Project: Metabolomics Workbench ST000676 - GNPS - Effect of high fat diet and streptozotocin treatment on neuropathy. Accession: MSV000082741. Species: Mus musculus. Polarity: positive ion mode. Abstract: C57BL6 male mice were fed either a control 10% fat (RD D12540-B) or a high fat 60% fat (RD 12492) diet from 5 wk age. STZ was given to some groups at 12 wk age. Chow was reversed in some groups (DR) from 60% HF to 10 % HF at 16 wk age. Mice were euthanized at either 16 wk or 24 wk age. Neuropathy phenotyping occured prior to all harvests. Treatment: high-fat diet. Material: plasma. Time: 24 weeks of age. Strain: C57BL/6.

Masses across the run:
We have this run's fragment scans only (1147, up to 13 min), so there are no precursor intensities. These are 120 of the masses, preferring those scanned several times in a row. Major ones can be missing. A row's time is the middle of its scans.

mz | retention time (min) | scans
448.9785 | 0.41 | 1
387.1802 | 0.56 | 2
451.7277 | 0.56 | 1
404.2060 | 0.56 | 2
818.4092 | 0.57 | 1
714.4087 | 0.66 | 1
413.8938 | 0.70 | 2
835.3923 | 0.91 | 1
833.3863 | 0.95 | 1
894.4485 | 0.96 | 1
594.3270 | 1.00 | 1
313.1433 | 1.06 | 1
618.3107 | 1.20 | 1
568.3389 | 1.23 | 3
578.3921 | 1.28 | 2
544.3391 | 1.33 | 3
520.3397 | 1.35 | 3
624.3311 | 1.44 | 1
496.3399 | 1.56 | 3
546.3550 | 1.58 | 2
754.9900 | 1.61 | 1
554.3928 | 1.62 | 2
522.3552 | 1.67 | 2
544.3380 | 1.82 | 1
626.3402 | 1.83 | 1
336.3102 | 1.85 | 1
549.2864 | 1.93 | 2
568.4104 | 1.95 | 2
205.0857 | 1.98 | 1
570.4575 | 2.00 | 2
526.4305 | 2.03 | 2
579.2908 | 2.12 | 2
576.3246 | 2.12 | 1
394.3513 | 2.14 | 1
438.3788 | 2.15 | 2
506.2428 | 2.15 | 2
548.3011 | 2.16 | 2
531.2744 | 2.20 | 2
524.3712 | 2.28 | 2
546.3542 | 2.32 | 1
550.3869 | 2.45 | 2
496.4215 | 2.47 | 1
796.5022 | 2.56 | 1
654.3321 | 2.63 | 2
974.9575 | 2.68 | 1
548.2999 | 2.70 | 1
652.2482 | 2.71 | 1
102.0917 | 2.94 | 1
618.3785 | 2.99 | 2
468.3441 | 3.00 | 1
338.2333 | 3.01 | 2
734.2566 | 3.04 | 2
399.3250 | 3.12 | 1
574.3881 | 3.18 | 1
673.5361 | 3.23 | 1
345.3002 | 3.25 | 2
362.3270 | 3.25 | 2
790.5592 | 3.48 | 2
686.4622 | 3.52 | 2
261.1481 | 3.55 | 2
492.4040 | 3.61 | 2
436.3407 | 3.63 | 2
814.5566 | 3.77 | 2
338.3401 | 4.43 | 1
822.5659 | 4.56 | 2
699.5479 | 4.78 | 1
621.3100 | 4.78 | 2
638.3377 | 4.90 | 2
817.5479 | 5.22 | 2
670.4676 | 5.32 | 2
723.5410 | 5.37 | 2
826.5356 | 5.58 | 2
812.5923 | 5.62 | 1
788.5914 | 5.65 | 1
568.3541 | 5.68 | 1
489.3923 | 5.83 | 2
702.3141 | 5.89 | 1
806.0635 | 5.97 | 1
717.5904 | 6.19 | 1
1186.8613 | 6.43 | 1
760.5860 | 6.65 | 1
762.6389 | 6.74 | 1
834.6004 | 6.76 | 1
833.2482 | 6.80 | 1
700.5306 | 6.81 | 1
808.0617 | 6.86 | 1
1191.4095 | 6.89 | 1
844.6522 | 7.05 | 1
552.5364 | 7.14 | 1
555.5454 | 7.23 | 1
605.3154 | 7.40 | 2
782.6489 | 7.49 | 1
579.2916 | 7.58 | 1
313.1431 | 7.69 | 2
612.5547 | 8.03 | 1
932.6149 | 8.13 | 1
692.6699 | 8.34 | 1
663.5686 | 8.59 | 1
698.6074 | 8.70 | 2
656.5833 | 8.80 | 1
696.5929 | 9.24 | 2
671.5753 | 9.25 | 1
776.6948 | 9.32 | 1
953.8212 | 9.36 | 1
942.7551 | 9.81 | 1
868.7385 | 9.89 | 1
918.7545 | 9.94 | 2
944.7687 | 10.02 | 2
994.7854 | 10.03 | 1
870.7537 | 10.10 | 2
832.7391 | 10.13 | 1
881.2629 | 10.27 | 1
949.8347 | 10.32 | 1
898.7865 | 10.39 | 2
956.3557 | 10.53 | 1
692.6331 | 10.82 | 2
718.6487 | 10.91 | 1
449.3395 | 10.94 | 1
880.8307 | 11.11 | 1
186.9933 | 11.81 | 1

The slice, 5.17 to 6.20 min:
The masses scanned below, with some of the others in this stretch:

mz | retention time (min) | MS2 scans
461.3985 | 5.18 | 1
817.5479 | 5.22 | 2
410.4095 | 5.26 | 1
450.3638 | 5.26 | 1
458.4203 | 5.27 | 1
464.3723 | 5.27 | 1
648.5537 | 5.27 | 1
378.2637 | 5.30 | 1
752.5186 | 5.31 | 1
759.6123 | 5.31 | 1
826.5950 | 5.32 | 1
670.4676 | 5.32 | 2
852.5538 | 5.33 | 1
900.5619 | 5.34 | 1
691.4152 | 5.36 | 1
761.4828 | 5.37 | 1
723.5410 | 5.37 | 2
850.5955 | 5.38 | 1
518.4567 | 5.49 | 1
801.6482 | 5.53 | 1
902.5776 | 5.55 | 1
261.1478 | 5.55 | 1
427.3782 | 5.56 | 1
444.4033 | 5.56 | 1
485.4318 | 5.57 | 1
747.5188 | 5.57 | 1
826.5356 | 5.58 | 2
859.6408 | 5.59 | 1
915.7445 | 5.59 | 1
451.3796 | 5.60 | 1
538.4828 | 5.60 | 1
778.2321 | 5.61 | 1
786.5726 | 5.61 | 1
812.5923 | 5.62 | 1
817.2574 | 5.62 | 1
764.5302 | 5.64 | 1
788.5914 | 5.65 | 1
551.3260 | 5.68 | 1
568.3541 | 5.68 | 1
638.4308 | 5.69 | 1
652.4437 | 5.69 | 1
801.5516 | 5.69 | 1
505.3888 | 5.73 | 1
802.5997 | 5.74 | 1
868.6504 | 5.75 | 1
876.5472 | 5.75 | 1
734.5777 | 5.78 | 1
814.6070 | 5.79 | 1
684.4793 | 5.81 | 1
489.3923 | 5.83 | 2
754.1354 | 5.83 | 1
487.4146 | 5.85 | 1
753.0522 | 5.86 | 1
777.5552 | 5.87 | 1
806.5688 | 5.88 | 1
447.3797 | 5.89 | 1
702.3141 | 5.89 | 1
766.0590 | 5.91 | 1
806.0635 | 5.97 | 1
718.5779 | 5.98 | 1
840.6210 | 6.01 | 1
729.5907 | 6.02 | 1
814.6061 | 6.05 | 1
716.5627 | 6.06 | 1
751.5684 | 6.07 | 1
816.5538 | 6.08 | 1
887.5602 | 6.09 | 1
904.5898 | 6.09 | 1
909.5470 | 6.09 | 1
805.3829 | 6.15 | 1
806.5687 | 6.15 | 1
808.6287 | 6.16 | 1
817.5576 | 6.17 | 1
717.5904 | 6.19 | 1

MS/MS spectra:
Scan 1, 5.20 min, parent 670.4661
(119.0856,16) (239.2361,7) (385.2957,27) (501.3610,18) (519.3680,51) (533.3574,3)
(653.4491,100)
Ion formula probably C40H64NO7+. A better scan would help confirm this.

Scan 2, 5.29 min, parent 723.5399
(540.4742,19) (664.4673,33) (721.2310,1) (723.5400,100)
A weak lead: SM 34:2;O2, C39H77N2O6P, [M+Na]+. Estimated probability 0.55.
Peak assignments:
- 664.4673: C36H68NNaO6P+ (loss of C3H9N)
- 723.5400: C39H77N2NaO6P+ (precursor)

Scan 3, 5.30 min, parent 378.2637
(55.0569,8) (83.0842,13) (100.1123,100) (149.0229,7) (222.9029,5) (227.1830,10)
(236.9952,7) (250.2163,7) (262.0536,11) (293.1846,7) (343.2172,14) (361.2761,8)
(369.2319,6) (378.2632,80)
Ion formula probably C22H36NO4+. Estimated probability 0.80.
Peak assignments:
- 100.1123: C6H14N+
- 149.0229: C8H5O3+
- 250.2163: C16H28NO+
- 378.2632: C22H36NO4+ (precursor)

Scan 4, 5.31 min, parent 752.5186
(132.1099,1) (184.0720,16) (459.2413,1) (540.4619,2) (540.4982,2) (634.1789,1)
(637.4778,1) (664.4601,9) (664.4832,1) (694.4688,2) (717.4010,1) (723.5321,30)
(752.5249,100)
[M+H]+ of PC 34:5, C42H74NO8P (rule-based lipid annotation).
Peak assignments:
- 184.0720: C5H15NO4P+
- 540.4619: C32H62NO5+
- 540.4982: C33H66NO4+
- 664.4601: C42H65O4P+•
- 752.5249: C42H75NO8P+ (precursor)

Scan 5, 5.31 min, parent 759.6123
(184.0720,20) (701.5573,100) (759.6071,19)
Ion formula probably C44H85N2NaO4P+. A better scan would help confirm this. Estimated probability 0.71.
Peak assignments:
- 701.5573: C42H79NaO4P+ (loss of C2H6N2)
- 759.6071: C44H85N2NaO4P+ (precursor)

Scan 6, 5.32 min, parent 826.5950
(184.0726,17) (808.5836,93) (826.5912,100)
A weak lead: PC 38:4;O, C46H84NO9P, [M+H]+. A better scan would help confirm this. Estimated probability 0.66.
Peak assignments:
- 184.0726: C5H15NO4P+
- 808.5836: C46H83NO8P+ (loss of H2O)
- 826.5912: C46H85NO9P+ (precursor)

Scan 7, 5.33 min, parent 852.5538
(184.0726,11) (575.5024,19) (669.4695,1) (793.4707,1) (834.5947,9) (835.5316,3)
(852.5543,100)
The ion is C43H83NO13P+. Estimated probability 0.97. Likely class: Glycerophospholipids.
Peak assignments:
- 184.0726: C5H15NO4P+
- 575.5024: C37H67O4+
- 835.5316: C43H80O13P+ (loss of NH3)
- 852.5543: C43H83NO13P+ (precursor)

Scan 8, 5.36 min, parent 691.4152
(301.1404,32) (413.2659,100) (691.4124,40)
Ion formula probably C40H60NaO8+. A better scan would help confirm this. Estimated probability 0.84.
Peak assignments:
- 301.1404: C16H22NaO4+
- 691.4124: C40H60NaO8+ (precursor)

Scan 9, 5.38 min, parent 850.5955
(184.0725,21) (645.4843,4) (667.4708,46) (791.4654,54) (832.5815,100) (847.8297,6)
Likely the lipid PC 40:6;O (C48H84NO9P, [M+H]+). A better scan would help confirm this. Estimated probability 0.81.
Peak assignments:
- 184.0725: C5H15NO4P+
- 667.4708: C38H68O7P+
- 832.5815: C48H83NO8P+ (loss of H2O)

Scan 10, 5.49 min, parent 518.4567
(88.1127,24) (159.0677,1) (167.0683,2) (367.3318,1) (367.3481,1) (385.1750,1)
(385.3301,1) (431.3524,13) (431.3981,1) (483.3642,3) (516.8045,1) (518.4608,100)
Formula candidates: C33H60NO3+ 0.55. If right, neutral C33H59NO3, [M+H]+. Under C33H60NO3+: fragment formulas: 431.3524 C28H47O3+, 88.1127 C5H14N+. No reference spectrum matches.

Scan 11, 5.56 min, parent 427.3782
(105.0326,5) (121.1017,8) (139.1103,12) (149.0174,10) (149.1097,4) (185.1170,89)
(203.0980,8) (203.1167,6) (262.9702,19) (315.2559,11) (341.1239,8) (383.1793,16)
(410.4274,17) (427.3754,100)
C26H51O4+; most likely C26H50O4 as [M+H]+. No structure assigned. Estimated probability 0.81. Likely class: Fatty Acyls.
Possible structures for C26H50O4 [M+H]+ (probability):
- Dioctyl sebacate, CCCCCCCCOC(=O)CCCCCCCCC(=O)OCCCCCCCC 14%
- bis (2ethylhexyl) sebacate, CCCCC(CC)COC(=O)CCCCCCCCC(=O)OCC(CC)CCCC 9%
- bis(2-ethylhexyl) 2-ethyloctanedioate, CCCCC(CC)COC(=O)CCCCCC(CC)C(=O)OCC(CC)CCCC 5%
- not listed 72%
Peak assignments:
- 105.0326: C7H5O+
- 121.1017: C9H13+
- 185.1170: C10H17O3+
- 427.3754: C26H51O4+ (precursor)

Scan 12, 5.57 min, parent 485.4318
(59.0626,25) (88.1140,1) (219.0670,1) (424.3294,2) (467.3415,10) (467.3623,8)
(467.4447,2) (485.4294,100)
The ion is C28H57N2O4+. This ion alone may not settle the call.

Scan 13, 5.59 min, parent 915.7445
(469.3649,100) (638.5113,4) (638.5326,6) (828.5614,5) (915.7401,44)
Ion formula probably C58H100NaO6+. A better scan would help confirm this. Estimated probability 0.73.

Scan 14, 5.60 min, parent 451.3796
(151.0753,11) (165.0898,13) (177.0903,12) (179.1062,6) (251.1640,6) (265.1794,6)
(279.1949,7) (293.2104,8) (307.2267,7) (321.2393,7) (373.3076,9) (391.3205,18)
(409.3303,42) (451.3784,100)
No confident formula. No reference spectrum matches.

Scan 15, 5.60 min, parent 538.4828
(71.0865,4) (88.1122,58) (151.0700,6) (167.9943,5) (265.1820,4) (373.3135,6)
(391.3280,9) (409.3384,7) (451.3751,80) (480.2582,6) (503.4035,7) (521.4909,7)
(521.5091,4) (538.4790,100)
Formula candidates: C33H64NO4+ 0.67. Under C33H64NO4+: fragment formulas: 451.3751 C28H51O4+, 71.0865 C5H11+. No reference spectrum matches.

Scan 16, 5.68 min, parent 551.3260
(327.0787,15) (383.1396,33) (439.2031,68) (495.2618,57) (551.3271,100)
Tentatively bis(2,4-ditert-butylphenyl) phenyl phosphate, CC(C)(C)c1ccc(OP(=O)(Oc2ccccc2)Oc2ccc(C(C)(C)C)cc2C(C)(C)C)c(C(C)(C)C)c1 (C34H47O4P, [M+H]+). Estimated probability 0.55. Likely class: Organic phosphoric acids and derivatives.
Possible structures for C34H47O4P [M+H]+ (probability):
- bis(2,4-ditert-butylphenyl) phenyl phosphate, CC(C)(C)c1ccc(OP(=O)(Oc2ccccc2)Oc2ccc(C(C)(C)C)cc2C(C)(C)C)c(C(C)(C)C)c1 55%
- not listed 45%
Peak assignments:
- 327.0787: C18H16O4P+
- 383.1396: C22H24O4P+
- 439.2031: C26H32O4P+
- 551.3271: C34H48O4P+ (precursor)

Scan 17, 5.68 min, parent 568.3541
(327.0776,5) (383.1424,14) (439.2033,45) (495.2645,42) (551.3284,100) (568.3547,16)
Comes out with scan 16, and the two masses fit one molecule, C34H47O4P, as [M+H]+ there and [M+NH4]+ here. So this ion is probably C34H51NO4P+.
Possible structures for C34H47O4P [M+NH4]+ (probability):
- bis(2,4-ditert-butylphenyl) phenyl phosphate, CC(C)(C)c1ccc(OP(=O)(Oc2ccccc2)Oc2ccc(C(C)(C)C)cc2C(C)(C)C)c(C(C)(C)C)c1 22%
- CC(C)(C)c1ccc(OP(=O)(Oc2ccc(C(C)(C)C)cc2)Oc2ccc(C(C)(C)C)cc2C(C)(C)C)cc1 (in silico) 12%
- not listed 66%
Peak assignments:
- 327.0776: C18H16O4P+
- 383.1424: C22H24O4P+
- 439.2033: C26H32O4P+
- 495.2645: C30H40O4P+ (loss of C4H11N)
- 551.3284: C34H48O4P+ (loss of NH3)
- 568.3547: C34H51NO4P+ (precursor)

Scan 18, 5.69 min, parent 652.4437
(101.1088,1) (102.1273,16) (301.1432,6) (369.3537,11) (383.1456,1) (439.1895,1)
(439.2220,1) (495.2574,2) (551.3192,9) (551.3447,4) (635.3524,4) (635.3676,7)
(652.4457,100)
Small ions: 102.1273 C6H16N+. Formula candidates: C36H62NO9+ 0.14. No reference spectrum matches.

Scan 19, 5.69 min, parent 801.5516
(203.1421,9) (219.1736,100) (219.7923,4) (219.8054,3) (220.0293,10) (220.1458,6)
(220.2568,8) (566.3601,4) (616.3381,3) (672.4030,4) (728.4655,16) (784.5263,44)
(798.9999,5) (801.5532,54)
Tentatively Irganox 3114, CC(C)(C)c1cc(Cn2c(=O)n(Cc3cc(C(C)(C)C)c(O)c(C(C)(C)C)c3)c(=O)n(Cc3cc(C(C)(C)C)c(O)c(C(C)(C)C)c3)c2=O)cc(C(C)(C)C)c1O (C48H69N3O6, [M+NH4]+). Estimated probability 0.66. Likely class: Benzene and substituted derivatives.
Possible structures for C48H69N3O6 [M+NH4]+ (probability):
- Irganox 3114, CC(C)(C)c1cc(Cn2c(=O)n(Cc3cc(C(C)(C)C)c(O)c(C(C)(C)C)c3)c(=O)n(Cc3cc(C(C)(C)C)c(O)c(C(C)(C)C)c3)c2=O)cc(C(C)(C)C)c1O 66%
- not listed 34%
Peak assignments:
- 203.1421: C14H19O+
- 219.1736: C15H23O+
- 672.4030: C40H54N3O6+
- 728.4655: C44H62N3O6+ (loss of C4H11N)
- 784.5263: C48H70N3O6+ (loss of NH3)
- 801.5532: C48H73N4O6+ (precursor)

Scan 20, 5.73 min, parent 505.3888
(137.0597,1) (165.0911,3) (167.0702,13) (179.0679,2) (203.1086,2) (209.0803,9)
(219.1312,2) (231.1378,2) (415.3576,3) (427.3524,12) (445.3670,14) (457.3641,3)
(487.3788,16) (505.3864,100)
Mass differences fit H2O to 487.3788, C2H4O2 to 445.3670. No confident formula. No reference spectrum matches.

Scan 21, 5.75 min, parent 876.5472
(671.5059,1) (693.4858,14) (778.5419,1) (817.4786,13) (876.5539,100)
Likely the lipid PC 42:10 (C50H80NO8P, [M+Na]+). A better scan would help confirm this. Estimated probability 0.82.
Peak assignments:
- 817.4786: C47H71NaO8P+ (loss of C3H9N)
- 876.5539: C50H80NNaO8P+ (precursor)

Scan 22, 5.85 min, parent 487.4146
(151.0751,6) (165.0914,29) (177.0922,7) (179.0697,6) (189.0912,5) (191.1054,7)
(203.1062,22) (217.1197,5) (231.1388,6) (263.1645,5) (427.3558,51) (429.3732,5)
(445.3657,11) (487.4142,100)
Ion formula probably C32H55O3+. Estimated probability 0.80. Likely class: Prenol lipids.
Possible structures for C32H54O3 [M+H]+ (probability):
- C=CCOCc1c(O)c(C)c(C)c2c1CCC(C)(CCCC(C)CCCC(C)CCCC(C)C)O2 21%
- Cc1c(C)c2c(c(C)c1OCC1CO1)CCC(C)(CCCC(C)CCCC(C)CCCC(C)C)O2 19%
- Cc1c(C)c2c(c(C)c1O)CC(CC1CO1)C(C)(CCCC(C)CCCC(C)CCCC(C)C)O2 8%
- Cc1c(C)c2c(c(C)c1O)CC(OC1CC1)C(C)(CCCC(C)CCCC(C)CCCC(C)C)O2 6%
- not listed 46%
Peak assignments:
- 151.0751: C9H11O2+
- 165.0914: C10H13O2+
- 179.0697: C10H11O3+
- 189.0912: C12H13O2+
- 191.1054: C12H15O2+
- 203.1062: C13H15O2+
- 231.1388: C15H19O2+
- 263.1645: C16H23O3+
- 427.3558: C29H47O2+ (loss of C3H8O)
- 429.3732: C29H49O2+ (loss of C3H6O)
- 445.3657: C29H49O3+ (loss of C3H6)
- 487.4142: C32H55O3+ (precursor)

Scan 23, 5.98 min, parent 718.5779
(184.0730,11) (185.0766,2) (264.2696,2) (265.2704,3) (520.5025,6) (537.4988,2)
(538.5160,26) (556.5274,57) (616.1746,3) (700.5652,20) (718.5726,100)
Mass differences fit H2O to 700.5652, C6H10O5 to 556.5274, C6H12O6 to 538.5160. No confident formula. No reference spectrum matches.

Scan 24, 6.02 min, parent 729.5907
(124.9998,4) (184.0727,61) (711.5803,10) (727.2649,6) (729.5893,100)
[M+H]+ of SM 36:2;O2, C41H81N2O6P (rule-based lipid annotation). Sum composition; the individual chains are not resolved.
Peak assignments:
- 124.9998: C2H6O4P+
- 184.0727: C5H15NO4P+
- 711.5803: C41H80N2O5P+ (loss of H2O)
- 729.5893: C41H82N2O6P+ (precursor)

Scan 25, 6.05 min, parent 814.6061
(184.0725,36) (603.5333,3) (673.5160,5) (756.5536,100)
Ion formula probably C47H86NNaO6P+. This ion alone may not settle the call.

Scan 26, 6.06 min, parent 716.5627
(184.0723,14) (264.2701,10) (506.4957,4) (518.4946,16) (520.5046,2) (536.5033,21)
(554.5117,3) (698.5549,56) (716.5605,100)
Tentative: HexCer 34:1;O3 (C40H77NO9, [M+H]+). Class: hexosylceramide.
Peak assignments:
- 264.2701: C18H34N+
- 506.4957: C33H64NO2+
- 518.4946: C34H64NO2+
- 536.5033: C34H66NO3+
- 698.5549: C40H76NO8+ (loss of H2O)
- 716.5605: C40H78NO9+ (precursor)

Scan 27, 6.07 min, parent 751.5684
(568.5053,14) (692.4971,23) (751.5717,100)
Elutes with scan 24, and together they fit one molecule, C41H81N2O6P, as [M+H]+ there and [M+Na]+ here. [M+Na]+ of SM 36:2;O2, C41H81N2O6P. Estimated probability 0.96.
Peak assignments:
- 692.4971: C38H72NNaO6P+ (loss of C3H9N)
- 751.5717: C41H81N2NaO6P+ (precursor)

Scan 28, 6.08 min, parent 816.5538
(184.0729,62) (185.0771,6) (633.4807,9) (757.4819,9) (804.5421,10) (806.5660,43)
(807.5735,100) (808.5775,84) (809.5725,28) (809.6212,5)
Ion formula probably C45H80NNaO8P+. A better scan would help confirm this.

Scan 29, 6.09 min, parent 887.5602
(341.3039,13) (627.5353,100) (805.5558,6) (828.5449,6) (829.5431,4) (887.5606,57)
A weak lead: PI 38:4, C47H83O13P, [M+H]+. Estimated probability 0.59.
Peak assignments:
- 341.3039: C21H41O3+
- 627.5353: C41H71O4+
- 805.5558: C43H82O11P+ (loss of C4H2O2)
- 887.5606: C47H84O13P+ (precursor)

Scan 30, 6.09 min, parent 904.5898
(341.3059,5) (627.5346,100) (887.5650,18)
Comes out with scan 29, and the two masses fit one molecule, C47H83O13P, as [M+H]+ there and [M+NH4]+ here. [M+NH4]+ of PI 38:4, C47H83O13P (rule-based lipid annotation).
Peak assignments:
- 341.3059: C21H41O3+
- 627.5346: C41H71O4+
- 887.5650: C47H84O13P+ (loss of NH3)

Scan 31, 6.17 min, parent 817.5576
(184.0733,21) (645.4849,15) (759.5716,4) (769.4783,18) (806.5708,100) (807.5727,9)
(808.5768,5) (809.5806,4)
Ion formula probably C45H80NNaO8P+. What was isolated is the M+1 isotope of that ion.

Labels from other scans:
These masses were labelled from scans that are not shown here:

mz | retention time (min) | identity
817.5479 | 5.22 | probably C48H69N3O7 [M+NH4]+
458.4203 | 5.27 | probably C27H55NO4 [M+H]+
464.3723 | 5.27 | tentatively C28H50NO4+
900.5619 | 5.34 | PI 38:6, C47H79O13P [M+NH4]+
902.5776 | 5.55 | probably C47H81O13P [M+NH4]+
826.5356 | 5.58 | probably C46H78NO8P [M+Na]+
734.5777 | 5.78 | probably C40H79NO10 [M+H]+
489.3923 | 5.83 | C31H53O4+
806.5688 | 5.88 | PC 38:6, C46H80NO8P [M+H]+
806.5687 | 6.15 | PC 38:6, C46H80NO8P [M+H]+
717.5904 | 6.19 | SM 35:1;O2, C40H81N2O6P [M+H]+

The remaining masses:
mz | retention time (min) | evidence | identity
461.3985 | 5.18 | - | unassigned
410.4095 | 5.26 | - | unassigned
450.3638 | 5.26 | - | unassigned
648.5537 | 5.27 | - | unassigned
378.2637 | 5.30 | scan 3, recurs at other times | tentatively C22H36NO4+ (perhaps background, or a peak's tail)
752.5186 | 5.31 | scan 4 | PC 34:5, C42H74NO8P [M+H]+
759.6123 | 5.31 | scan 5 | tentatively C44H85N2NaO4P+
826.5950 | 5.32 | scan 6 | tentatively PC 38:4;O, C46H84NO9P [M+H]+
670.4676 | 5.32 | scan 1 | tentatively C40H64NO7+
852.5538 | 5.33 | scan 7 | C43H83NO13P+
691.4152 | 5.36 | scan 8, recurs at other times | tentatively C40H60NaO8+ (perhaps background, or a peak's tail)
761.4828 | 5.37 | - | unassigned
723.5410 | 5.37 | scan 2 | tentatively SM 34:2;O2, C39H77N2O6P [M+Na]+
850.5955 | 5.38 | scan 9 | likely PC 40:6;O, C48H84NO9P [M+H]+
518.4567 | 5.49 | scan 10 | unassigned
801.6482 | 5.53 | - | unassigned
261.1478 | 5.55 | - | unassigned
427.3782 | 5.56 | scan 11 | probably C26H50O4 [M+H]+
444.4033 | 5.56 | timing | probably [M+NH4]+ of the molecule that gives 427.3782 (C26H50O4)
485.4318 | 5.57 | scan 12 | probably C28H57N2O4+
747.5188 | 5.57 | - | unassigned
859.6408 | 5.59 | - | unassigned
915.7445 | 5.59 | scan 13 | tentatively C58H100NaO6+
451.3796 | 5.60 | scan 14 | unassigned
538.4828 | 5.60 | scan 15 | unassigned
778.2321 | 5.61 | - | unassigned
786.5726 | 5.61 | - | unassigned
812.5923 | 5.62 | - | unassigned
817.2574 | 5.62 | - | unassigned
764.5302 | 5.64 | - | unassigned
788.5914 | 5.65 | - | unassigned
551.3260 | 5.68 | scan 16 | tentatively bis(2,4-ditert-butylphenyl) phenyl phosphate, C34H47O4P [M+H]+, usually a lab contaminant
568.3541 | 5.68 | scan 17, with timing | probably [M+NH4]+ of the molecule that gives 551.3260 (tentatively bis(2,4-ditert-butylphenyl) phenyl phosphate), usually a lab contaminant
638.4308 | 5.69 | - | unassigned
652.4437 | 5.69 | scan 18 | unassigned
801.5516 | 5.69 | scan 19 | tentatively Irganox 3114, C48H69N3O6 [M+NH4]+, usually a lab contaminant
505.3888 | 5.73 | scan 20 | unassigned
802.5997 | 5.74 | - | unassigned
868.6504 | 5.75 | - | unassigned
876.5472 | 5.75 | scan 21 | likely PC 42:10, C50H80NO8P [M+Na]+
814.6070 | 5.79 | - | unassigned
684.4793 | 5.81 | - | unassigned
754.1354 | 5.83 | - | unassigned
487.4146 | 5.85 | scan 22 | tentatively C32H55O3+
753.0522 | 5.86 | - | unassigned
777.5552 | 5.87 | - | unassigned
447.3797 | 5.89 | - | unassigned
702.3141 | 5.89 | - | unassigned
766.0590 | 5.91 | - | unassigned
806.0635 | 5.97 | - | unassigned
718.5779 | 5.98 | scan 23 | unassigned
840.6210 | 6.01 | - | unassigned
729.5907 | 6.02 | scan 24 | SM 36:2;O2, C41H81N2O6P [M+H]+
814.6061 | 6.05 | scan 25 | tentatively C47H86NNaO6P+
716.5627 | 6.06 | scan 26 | tentatively HexCer 34:1;O3 or an isomer, C40H77NO9 [M+H]+
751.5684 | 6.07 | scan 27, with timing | probably [M+Na]+ of the molecule that gives 729.5907 (SM 36:2;O2)
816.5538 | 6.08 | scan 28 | tentatively C45H80NNaO8P+
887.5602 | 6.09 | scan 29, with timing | probably [M+H]+ of the molecule that gives 904.5898 (PI 38:4)
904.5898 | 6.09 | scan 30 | PI 38:4, C47H83O13P [M+NH4]+
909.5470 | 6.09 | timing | probably [M+Na]+ of the molecule that gives 904.5898 (PI 38:4)
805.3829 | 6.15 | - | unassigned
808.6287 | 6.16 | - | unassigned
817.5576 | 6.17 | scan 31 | perhaps an isotope peak of C45H80NNaO8P+

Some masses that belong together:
- At 5.56 min, 2 masses probably come from one molecule, C26H50O4: 427.3782 [M+H]+ and 444.4033 [M+NH4]+.
- At 5.68 min, 2 masses probably come from one molecule, tentatively bis(2,4-ditert-butylphenyl) phenyl phosphate (C34H47O4P), usually a lab contaminant: 551.3260 [M+H]+ and 568.3541 [M+NH4]+.
- At 6.02 min, 2 masses probably come from one molecule, SM 36:2;O2 (C41H81N2O6P): 729.5907 [M+H]+ and 751.5684 [M+Na]+.
- At 6.09 min, 3 masses probably come from one molecule, PI 38:4 (C47H83O13P): 904.5898 [M+NH4]+, 887.5602 [M+H]+ and 909.5470 [M+Na]+.